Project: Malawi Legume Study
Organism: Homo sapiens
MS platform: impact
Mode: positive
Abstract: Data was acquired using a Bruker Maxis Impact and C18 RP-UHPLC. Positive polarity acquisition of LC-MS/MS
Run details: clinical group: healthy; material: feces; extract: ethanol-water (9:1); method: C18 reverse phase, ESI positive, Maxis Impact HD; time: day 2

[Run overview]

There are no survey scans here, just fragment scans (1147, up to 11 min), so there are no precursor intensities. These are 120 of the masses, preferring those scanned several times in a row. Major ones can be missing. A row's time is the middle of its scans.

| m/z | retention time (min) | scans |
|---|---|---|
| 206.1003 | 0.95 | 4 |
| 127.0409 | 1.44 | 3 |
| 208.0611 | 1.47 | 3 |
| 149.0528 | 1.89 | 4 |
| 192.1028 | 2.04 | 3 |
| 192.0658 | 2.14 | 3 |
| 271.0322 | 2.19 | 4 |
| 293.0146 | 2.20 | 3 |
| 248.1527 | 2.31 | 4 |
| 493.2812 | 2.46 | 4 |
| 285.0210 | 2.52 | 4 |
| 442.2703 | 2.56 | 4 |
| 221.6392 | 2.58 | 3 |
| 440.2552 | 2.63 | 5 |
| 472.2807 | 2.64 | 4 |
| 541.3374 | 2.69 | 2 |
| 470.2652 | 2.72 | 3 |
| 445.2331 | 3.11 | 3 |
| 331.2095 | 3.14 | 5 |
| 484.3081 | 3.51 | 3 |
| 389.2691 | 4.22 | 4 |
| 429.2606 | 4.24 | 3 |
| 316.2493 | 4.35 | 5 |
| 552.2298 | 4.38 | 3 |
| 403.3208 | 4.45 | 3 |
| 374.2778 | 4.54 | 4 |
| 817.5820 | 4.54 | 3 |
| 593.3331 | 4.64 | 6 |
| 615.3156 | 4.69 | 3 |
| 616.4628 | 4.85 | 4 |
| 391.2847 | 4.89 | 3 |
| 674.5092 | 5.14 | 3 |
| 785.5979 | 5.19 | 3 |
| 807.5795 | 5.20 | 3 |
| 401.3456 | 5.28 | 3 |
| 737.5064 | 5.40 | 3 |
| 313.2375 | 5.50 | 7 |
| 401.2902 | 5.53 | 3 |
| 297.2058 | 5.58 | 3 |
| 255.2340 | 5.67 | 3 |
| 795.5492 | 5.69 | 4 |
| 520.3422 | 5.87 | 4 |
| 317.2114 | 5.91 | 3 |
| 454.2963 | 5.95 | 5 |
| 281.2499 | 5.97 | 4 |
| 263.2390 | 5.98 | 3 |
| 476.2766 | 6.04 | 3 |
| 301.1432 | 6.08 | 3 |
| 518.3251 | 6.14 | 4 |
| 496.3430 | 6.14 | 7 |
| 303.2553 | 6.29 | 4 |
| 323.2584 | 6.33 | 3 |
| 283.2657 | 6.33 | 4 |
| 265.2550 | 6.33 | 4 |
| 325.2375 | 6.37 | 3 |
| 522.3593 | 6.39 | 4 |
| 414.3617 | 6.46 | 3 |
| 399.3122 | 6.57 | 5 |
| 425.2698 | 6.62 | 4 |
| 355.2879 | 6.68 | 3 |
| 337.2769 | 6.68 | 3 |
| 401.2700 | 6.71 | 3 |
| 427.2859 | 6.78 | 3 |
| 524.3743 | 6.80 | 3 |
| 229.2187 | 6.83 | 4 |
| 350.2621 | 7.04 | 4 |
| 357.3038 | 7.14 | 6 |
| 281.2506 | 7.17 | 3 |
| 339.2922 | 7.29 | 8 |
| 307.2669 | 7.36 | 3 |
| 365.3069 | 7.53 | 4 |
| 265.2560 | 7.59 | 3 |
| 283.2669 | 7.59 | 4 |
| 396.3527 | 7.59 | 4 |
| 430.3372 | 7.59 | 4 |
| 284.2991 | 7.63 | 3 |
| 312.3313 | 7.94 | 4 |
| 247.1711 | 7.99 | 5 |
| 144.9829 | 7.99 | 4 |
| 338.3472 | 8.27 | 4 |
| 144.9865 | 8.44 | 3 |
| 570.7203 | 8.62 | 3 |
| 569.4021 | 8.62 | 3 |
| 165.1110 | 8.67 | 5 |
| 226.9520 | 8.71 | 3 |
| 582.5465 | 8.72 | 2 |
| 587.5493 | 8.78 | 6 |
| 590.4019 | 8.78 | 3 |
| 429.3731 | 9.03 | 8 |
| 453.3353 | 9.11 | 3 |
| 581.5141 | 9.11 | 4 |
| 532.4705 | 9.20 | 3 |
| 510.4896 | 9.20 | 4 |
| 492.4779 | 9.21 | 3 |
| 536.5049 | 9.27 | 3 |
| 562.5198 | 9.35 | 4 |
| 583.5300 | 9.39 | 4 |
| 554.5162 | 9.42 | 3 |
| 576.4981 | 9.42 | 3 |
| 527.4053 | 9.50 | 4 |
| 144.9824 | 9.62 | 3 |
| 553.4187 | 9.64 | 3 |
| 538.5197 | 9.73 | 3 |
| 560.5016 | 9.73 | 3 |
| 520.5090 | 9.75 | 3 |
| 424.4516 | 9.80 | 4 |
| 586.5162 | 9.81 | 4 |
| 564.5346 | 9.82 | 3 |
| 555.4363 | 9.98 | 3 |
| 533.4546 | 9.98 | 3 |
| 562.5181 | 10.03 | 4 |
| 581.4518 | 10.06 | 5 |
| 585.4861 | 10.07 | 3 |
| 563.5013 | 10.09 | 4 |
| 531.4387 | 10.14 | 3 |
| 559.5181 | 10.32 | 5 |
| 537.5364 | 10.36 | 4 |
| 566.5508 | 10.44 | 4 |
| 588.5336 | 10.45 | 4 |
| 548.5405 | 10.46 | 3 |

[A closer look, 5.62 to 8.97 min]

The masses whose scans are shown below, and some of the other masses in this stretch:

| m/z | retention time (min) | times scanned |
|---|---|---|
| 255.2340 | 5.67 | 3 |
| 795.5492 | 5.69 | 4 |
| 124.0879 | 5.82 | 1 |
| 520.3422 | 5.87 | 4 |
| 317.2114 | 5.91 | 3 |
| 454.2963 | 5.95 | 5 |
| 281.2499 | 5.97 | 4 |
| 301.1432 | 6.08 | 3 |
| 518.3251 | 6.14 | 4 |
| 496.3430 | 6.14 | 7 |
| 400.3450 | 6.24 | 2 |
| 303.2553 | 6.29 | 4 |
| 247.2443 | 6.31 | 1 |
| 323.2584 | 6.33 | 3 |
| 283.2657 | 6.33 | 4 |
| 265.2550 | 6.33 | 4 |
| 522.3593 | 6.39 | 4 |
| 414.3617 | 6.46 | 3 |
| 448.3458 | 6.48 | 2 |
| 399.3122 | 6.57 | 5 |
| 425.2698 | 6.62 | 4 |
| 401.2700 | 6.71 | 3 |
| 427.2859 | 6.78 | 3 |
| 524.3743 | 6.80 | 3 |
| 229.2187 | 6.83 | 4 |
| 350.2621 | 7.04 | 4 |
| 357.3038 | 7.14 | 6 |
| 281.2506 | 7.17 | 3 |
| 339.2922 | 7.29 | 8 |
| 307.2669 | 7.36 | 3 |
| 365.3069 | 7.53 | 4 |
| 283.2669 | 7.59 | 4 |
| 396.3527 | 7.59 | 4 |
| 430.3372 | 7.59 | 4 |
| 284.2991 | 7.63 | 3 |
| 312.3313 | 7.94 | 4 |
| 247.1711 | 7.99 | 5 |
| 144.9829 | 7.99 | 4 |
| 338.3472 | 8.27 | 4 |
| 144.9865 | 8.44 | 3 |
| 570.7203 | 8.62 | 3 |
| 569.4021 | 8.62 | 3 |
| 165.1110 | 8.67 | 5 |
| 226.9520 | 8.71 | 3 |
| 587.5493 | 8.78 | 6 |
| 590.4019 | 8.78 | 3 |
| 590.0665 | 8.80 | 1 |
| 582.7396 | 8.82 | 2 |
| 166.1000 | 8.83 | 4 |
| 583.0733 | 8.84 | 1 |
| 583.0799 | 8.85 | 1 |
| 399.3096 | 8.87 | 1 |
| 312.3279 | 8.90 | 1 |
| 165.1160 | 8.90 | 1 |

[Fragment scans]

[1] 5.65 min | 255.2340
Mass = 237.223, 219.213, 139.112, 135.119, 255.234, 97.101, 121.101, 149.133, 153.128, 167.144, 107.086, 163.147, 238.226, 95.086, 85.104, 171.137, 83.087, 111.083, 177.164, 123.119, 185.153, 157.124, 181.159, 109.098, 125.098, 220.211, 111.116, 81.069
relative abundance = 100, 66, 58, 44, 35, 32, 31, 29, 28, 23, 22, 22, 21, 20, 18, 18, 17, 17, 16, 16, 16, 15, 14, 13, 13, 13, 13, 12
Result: The ion is C16H31O2+.
Fragment ions:
  81.069 C6H9+
  83.087 C6H11+
  95.086 C7H11+
  97.101 C7H13+
  107.086 C8H11+
  111.083 C7H11O+
  111.116 C8H15+
  121.101 C9H13+
  123.119 C9H15+
  125.098 C8H13O+
  135.119 C10H15+
  139.112 C9H15O+
  153.128 C10H17O+
  157.124 C9H17O2+ (loss of C7H14)
  167.144 C11H19O+ (loss of C5H12O)
  177.164 C13H21+
  181.159 C12H21O+ (loss of C4H10O)
  219.213 C16H27+ (loss of 2 H2O)
  237.223 C16H29O+ (loss of H2O)
  255.234 C16H31O2+ (precursor)

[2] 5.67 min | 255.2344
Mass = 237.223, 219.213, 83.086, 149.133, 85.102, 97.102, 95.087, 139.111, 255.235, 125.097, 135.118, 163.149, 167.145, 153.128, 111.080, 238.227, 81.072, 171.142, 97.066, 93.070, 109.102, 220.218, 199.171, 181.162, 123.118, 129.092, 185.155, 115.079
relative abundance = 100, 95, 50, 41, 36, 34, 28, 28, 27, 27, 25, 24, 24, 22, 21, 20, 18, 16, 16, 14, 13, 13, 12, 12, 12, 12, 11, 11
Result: The ion is C16H31O2+.
Fragment ions:
  81.072 C6H9+
  83.086 C6H11+
  85.102 C6H13+
  93.070 C7H9+
  95.087 C7H11+
  97.066 C6H9O+
  97.102 C7H13+
  109.102 C8H13+
  111.080 C7H11O+
  123.118 C9H15+
  125.097 C8H13O+
  129.092 C7H13O2+
  135.118 C10H15+
  139.111 C9H15O+
  153.128 C10H17O+
  167.145 C11H19O+ (loss of C5H12O)
  181.162 C12H21O+ (loss of C4H10O)
  185.155 C11H21O2+ (loss of C5H10)
  199.171 C12H23O2+ (loss of C4H8)
  219.213 C16H27+ (loss of 2 H2O)
  237.223 C16H29O+ (loss of H2O)
  255.235 C16H31O2+ (precursor)

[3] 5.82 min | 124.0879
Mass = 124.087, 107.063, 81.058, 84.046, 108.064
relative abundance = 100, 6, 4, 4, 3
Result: C6H10N3+; most likely C6H9N3 as [M+H]+. No structure assigned.
Fragment ions:
  107.063 C6H7N2+ (loss of NH3)
  124.087 C6H10N3+ (precursor)

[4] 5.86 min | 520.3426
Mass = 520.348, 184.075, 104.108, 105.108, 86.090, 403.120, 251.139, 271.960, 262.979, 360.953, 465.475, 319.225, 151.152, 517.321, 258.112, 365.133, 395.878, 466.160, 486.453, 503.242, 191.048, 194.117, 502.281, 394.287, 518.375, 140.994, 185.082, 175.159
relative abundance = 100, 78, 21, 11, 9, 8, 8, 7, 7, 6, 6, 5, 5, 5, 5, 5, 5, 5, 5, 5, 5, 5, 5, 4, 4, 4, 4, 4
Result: [M+H]+ of LPC 18:2, C26H50NO7P (rule-based lipid annotation).
Fragment ions:
  104.108 C5H14NO+
  184.075 C5H15NO4P+
  185.082 C9H13O4+
  520.348 C26H51NO7P+ (precursor)

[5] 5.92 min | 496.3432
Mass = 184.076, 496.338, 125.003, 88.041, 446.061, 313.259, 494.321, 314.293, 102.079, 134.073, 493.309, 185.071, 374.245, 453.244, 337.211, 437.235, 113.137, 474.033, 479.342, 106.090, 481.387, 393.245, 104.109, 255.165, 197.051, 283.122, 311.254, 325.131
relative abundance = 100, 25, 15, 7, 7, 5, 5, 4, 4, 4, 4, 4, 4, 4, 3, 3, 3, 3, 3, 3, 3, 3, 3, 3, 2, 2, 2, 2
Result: Lipid: LPC 16:0 (C24H50NO7P, [M+H]+). Branching and the place of the chain on the backbone are not determined.
Fragment ions:
  88.041 C3H6NO2+
  496.338 C24H51NO7P+ (precursor)

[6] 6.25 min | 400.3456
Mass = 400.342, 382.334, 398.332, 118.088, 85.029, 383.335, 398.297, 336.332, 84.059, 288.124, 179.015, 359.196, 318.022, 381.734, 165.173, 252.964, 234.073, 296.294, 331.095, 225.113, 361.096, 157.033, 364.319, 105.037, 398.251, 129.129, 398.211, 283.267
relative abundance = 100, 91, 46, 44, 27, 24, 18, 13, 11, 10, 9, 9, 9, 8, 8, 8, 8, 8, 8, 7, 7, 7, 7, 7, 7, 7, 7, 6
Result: The ion is C23H46NO4+.
Fragment ions:
  85.029 C4H5O2+
  118.088 C5H12NO2+
  129.129 C8H17O+
  283.267 C18H35O2+
  296.294 C19H38NO+
  336.332 C22H42NO+ (loss of CH2O2 + H2O)
  382.334 C23H44NO3+ (loss of H2O)
  400.342 C23H46NO4+ (precursor)

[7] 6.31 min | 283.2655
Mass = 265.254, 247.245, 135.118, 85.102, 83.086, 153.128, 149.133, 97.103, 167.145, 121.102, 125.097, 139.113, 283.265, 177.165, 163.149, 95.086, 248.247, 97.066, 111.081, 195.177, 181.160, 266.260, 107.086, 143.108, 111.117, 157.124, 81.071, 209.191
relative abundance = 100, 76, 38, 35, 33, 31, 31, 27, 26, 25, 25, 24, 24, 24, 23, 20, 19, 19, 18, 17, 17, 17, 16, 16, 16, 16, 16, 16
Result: The ion is C18H35O2+.
Fragment ions:
  81.071 C6H9+
  83.086 C6H11+
  85.102 C6H13+
  95.086 C7H11+
  97.066 C6H9O+
  97.103 C7H13+
  107.086 C8H11+
  111.081 C7H11O+
  111.117 C8H15+
  121.102 C9H13+
  125.097 C8H13O+
  135.118 C10H15+
  139.113 C9H15O+
  143.108 C8H15O2+
  149.133 C11H17+
  153.128 C10H17O+
  157.124 C9H17O2+
  167.145 C11H19O+
  181.160 C12H21O+
  195.177 C13H23O+ (loss of C5H12O)
  209.191 C14H25O+ (loss of C4H10O)
  247.245 C18H31+ (loss of 2 H2O)
  265.254 C18H33O+ (loss of H2O)
  283.265 C18H35O2+ (precursor)

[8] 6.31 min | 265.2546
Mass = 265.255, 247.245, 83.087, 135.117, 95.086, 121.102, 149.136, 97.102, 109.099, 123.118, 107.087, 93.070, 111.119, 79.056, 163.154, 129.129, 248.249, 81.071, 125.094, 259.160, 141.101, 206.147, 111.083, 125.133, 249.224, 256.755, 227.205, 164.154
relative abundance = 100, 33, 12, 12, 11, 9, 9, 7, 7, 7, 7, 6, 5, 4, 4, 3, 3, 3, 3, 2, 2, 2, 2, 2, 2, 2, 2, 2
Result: The ion is C18H33O+. Class: Fatty Acyls.
Fragment ions:
  79.056 C6H7+
  81.071 C6H9+
  83.087 C6H11+
  93.070 C7H9+
  95.086 C7H11+
  97.102 C7H13+
  107.087 C8H11+
  111.119 C8H15+
  121.102 C9H13+
  123.118 C9H15+
  125.133 C9H17+
  129.129 C8H17O+
  135.117 C10H15+
  247.245 C18H31+ (loss of H2O)
  249.224 C17H29O+ (loss of CH4)
  265.255 C18H33O+ (precursor)

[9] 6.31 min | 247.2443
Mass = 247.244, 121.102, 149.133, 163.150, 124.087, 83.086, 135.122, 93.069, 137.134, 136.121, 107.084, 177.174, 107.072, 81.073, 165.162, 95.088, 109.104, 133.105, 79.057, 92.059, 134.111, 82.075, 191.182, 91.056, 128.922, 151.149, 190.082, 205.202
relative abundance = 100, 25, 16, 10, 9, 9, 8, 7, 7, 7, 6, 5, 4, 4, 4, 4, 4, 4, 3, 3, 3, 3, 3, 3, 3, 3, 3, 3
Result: The ion is C18H31+.
Fragment ions:
  79.057 C6H7+
  83.086 C6H11+
  91.056 C7H7+
  95.088 C7H11+
  109.104 C8H13+
  121.102 C9H13+
  137.134 C10H17+
  149.133 C11H17+ (loss of C7H14)
  151.149 C11H19+ (loss of C7H12)
  163.150 C12H19+ (loss of C6H12)
  191.182 C14H23+ (loss of C4H8)
  247.244 C18H31+ (precursor)
Candidates for C18H30 [M+H]+, with the chance of each:
  15% 5-propylideneisolongifolane, CCC=C1CCC(C)(C)C23CCC(C2)C(C)(C)C13
  11% 2,2,5,6,6,9,9-heptamethyl-10-methylidenespiro[2.7]dec-4-ene, C=C1C(C)(C)CCC(C)(C)C(C)=CC12CC2(C)C
  74% something else

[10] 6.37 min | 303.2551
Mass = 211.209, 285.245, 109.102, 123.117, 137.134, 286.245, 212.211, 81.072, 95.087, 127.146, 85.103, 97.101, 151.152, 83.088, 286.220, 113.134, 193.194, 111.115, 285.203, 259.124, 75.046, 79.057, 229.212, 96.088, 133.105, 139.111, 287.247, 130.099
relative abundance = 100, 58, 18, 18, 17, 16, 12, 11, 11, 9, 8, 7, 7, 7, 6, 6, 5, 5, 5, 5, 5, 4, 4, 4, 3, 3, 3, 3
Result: [M+H]+ of C17H34O4. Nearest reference: MG 14:0; the fit is partial.
Fragment ions:
  75.046 C3H7O2+
  81.072 C6H9+
  83.088 C6H11+
  85.103 C6H13+
  95.087 C7H11+
  97.101 C7H13+
  109.102 C8H13+
  113.134 C8H17+
  123.117 C9H15+
  137.134 C10H17+
  211.209 C14H27O+ (loss of C3H8O3)
  285.245 C17H33O3+ (loss of H2O)

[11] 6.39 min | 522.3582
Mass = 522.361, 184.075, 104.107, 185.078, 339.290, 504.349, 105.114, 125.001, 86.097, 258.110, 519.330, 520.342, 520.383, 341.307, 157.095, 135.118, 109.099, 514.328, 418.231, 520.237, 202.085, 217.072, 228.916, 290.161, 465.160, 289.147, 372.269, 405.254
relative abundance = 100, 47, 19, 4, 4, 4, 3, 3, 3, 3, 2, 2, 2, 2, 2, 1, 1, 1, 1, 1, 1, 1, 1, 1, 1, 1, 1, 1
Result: [M+H]+ of LPC 18:1, C26H52NO7P (rule-based lipid annotation).
Fragment ions:
  86.097 C5H12N+
  104.107 C5H14NO+
  125.001 C2H6O4P+
  184.075 C5H15NO4P+
  258.110 C8H21NO6P+
  339.290 C21H39O3+
  504.349 C26H51NO6P+ (loss of H2O)
  522.361 C26H53NO7P+ (precursor)

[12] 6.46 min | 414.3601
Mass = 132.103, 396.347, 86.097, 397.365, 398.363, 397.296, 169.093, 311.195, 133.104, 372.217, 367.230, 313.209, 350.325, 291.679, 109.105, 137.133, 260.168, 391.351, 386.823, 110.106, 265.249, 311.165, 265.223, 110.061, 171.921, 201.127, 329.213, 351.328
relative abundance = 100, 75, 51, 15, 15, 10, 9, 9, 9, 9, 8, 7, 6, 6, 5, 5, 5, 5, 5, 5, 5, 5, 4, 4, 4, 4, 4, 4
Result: The ion is C24H48NO4+. Class: Carboxylic acids and derivatives.
Fragment ions:
  86.097 C5H12N+
  110.061 C6H8NO+
  132.103 C6H14NO2+
  137.133 C10H17+
  201.127 C14H17O+
  351.328 C23H43O2+ (loss of CH5NO2)
  396.347 C24H46NO3+ (loss of H2O)

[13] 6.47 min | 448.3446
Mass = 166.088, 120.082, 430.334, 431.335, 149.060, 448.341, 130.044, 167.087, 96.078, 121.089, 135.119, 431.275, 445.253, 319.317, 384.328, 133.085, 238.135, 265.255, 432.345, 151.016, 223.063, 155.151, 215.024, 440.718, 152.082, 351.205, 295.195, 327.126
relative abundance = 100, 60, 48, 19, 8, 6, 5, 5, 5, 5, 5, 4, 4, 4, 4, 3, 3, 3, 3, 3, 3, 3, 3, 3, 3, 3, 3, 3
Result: The ion is C27H46NO4+. Class: Carboxylic acids and derivatives.
Fragment ions:
  120.082 C8H10N+
  135.119 C10H15+
  149.060 C9H9O2+
  166.088 C9H12NO2+
  167.087 C13H11+
  430.334 C27H44NO3+ (loss of H2O)
  448.341 C27H46NO4+ (precursor)

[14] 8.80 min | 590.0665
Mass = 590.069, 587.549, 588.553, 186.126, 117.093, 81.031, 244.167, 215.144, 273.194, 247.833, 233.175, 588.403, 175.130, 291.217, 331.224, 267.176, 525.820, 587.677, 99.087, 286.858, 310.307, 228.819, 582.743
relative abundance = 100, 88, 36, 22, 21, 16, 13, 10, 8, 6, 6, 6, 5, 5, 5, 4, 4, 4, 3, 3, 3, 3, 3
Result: Likely inorganic or metal-containing ion.

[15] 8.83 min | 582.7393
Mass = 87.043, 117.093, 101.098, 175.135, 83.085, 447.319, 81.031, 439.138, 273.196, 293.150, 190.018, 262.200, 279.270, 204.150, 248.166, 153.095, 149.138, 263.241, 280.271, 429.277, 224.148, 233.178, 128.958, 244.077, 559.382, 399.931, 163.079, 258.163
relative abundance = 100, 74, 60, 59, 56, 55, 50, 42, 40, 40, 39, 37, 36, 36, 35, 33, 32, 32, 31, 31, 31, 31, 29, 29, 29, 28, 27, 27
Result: Fragments with one fitting formula: 87.043 C4H7O2+, 83.085 C6H11+. Formula: undetermined. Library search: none.

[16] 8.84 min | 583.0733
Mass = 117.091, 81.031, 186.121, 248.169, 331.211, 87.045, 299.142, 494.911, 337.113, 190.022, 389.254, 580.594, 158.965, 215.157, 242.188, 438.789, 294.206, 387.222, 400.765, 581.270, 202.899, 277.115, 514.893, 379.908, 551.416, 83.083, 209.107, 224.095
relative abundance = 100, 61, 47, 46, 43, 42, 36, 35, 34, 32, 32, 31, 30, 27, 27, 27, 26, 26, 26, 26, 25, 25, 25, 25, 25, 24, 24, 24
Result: Likely inorganic or metal-containing ion. This scan alone may not settle the call.

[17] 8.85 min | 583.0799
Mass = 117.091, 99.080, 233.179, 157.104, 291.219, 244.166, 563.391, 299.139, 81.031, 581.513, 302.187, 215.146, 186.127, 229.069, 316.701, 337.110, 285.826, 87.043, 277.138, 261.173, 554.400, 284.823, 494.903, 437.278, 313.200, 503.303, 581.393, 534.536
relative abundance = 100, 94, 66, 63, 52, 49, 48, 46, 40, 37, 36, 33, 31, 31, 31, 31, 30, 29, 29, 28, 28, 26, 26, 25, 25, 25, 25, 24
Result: Likely inorganic or metal-containing ion. This scan alone may not settle the call.

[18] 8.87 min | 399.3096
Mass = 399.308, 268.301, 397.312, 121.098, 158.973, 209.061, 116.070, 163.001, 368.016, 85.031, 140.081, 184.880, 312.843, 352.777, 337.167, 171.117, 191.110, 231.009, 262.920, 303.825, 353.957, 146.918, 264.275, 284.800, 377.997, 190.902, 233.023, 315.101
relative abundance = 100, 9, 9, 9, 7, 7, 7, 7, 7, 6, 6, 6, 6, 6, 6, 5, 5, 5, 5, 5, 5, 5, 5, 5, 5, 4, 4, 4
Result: Ion formula probably C28H40Na+. Another ion of the same compound would help confirm this.

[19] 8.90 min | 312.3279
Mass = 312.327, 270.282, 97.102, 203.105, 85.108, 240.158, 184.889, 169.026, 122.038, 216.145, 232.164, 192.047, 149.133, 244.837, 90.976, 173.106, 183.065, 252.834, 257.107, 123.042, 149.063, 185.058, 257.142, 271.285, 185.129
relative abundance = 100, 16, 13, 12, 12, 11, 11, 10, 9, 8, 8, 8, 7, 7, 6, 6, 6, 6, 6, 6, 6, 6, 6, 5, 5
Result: Ion formula probably C20H42NO+.

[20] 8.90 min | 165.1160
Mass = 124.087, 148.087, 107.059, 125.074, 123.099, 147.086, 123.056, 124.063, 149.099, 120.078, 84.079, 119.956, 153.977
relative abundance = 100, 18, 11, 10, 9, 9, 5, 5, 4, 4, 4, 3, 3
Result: Candidate ion formulas, none certain: C8H13N4+ 0.66. Under C8H13N4+: assigned product ions: 148.087 C8H10N3+, 124.087 C6H10N3+, 107.059 C6H7N2+. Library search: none.

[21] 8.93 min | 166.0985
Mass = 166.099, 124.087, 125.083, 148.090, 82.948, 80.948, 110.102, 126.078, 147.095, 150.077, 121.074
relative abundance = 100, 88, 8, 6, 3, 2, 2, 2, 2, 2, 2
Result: C8H12N3O+; most likely C8H11N3O as [M+H]+. No structure assigned.
Fragment ions:
  124.087 C6H10N3+ (loss of C2H2O)
  148.090 C8H10N3+ (loss of H2O)
  166.099 C8H12N3O+ (precursor)
Candidates for C8H11N3O [M+H]+, with the chance of each:
  8% CC(=O)Nc1ccc(C)c(N)n1 (in silico)
  4% CC(=O)Nc1cc(C)cc(N)n1 (in silico)
  3% CC(=O)Nc1nc(N)ccc1C (in silico)
  85% something else

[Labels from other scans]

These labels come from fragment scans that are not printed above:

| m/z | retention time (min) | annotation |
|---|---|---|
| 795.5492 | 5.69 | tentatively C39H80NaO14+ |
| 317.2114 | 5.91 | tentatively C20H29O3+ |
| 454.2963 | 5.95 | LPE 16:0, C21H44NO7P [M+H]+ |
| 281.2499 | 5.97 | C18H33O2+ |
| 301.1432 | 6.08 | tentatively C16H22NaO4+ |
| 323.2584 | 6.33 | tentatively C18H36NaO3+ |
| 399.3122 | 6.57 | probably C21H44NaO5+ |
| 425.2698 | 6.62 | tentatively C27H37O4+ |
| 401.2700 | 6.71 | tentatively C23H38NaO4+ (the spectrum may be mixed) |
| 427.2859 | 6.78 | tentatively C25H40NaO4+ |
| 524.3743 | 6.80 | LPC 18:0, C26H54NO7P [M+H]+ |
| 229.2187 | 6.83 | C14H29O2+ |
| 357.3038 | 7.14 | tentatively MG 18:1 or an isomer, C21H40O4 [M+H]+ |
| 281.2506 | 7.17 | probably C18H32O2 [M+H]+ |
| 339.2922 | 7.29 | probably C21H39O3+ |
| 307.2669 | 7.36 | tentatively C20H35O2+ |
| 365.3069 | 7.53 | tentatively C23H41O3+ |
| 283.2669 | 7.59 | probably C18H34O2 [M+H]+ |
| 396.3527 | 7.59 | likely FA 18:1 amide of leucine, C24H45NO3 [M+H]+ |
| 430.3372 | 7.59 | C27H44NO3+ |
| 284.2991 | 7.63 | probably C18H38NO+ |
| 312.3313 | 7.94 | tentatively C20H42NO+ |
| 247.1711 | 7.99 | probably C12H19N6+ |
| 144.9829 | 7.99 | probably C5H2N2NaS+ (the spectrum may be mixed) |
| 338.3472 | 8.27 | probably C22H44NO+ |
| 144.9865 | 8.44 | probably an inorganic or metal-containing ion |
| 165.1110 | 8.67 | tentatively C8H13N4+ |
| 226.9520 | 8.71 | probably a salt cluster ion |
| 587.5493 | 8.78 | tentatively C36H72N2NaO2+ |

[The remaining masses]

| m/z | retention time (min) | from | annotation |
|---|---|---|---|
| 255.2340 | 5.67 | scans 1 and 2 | C16H31O2+ |
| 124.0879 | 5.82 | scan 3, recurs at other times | probably C6H9N3 [M+H]+ (perhaps background, or a peak's tail) |
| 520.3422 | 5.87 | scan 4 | LPC 18:2, C26H50NO7P [M+H]+ |
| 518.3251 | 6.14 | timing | probably [M+Na]+ of the molecule that gives 496.3430 (LPC 16:0) |
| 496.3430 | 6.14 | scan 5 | LPC 16:0, C24H50NO7P [M+H]+ |
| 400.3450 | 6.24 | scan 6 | C23H46NO4+ |
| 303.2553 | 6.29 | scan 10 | tentatively MG 14:0 or an isomer, C17H34O4 [M+H]+ |
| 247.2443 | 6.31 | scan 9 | C18H31+ |
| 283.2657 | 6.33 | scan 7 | C18H35O2+ |
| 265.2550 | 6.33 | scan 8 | C18H33O+ |
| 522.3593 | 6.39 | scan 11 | LPC 18:1, C26H52NO7P [M+H]+ |
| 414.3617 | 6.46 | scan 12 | C24H48NO4+ |
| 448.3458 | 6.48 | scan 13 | C27H46NO4+ |
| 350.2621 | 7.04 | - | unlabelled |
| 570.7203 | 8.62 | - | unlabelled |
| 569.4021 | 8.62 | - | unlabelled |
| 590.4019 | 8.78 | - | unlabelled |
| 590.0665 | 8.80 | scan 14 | probably an inorganic or metal-containing ion |
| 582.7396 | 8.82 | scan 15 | unlabelled |
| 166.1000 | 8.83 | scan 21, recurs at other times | probably C8H11N3O [M+H]+ (perhaps background, or a peak's tail) |
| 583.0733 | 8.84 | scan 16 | probably an inorganic or metal-containing ion |
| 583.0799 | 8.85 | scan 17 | probably an inorganic or metal-containing ion |
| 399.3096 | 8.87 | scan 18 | tentatively C28H40Na+ |
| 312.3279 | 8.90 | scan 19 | tentatively C20H42NO+ |
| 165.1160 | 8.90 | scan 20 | unlabelled |

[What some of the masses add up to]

- At 6.14 min, 2 masses probably come from one molecule, LPC 16:0 (C24H50NO7P): 496.3430 [M+H]+ and 518.3251 [M+Na]+.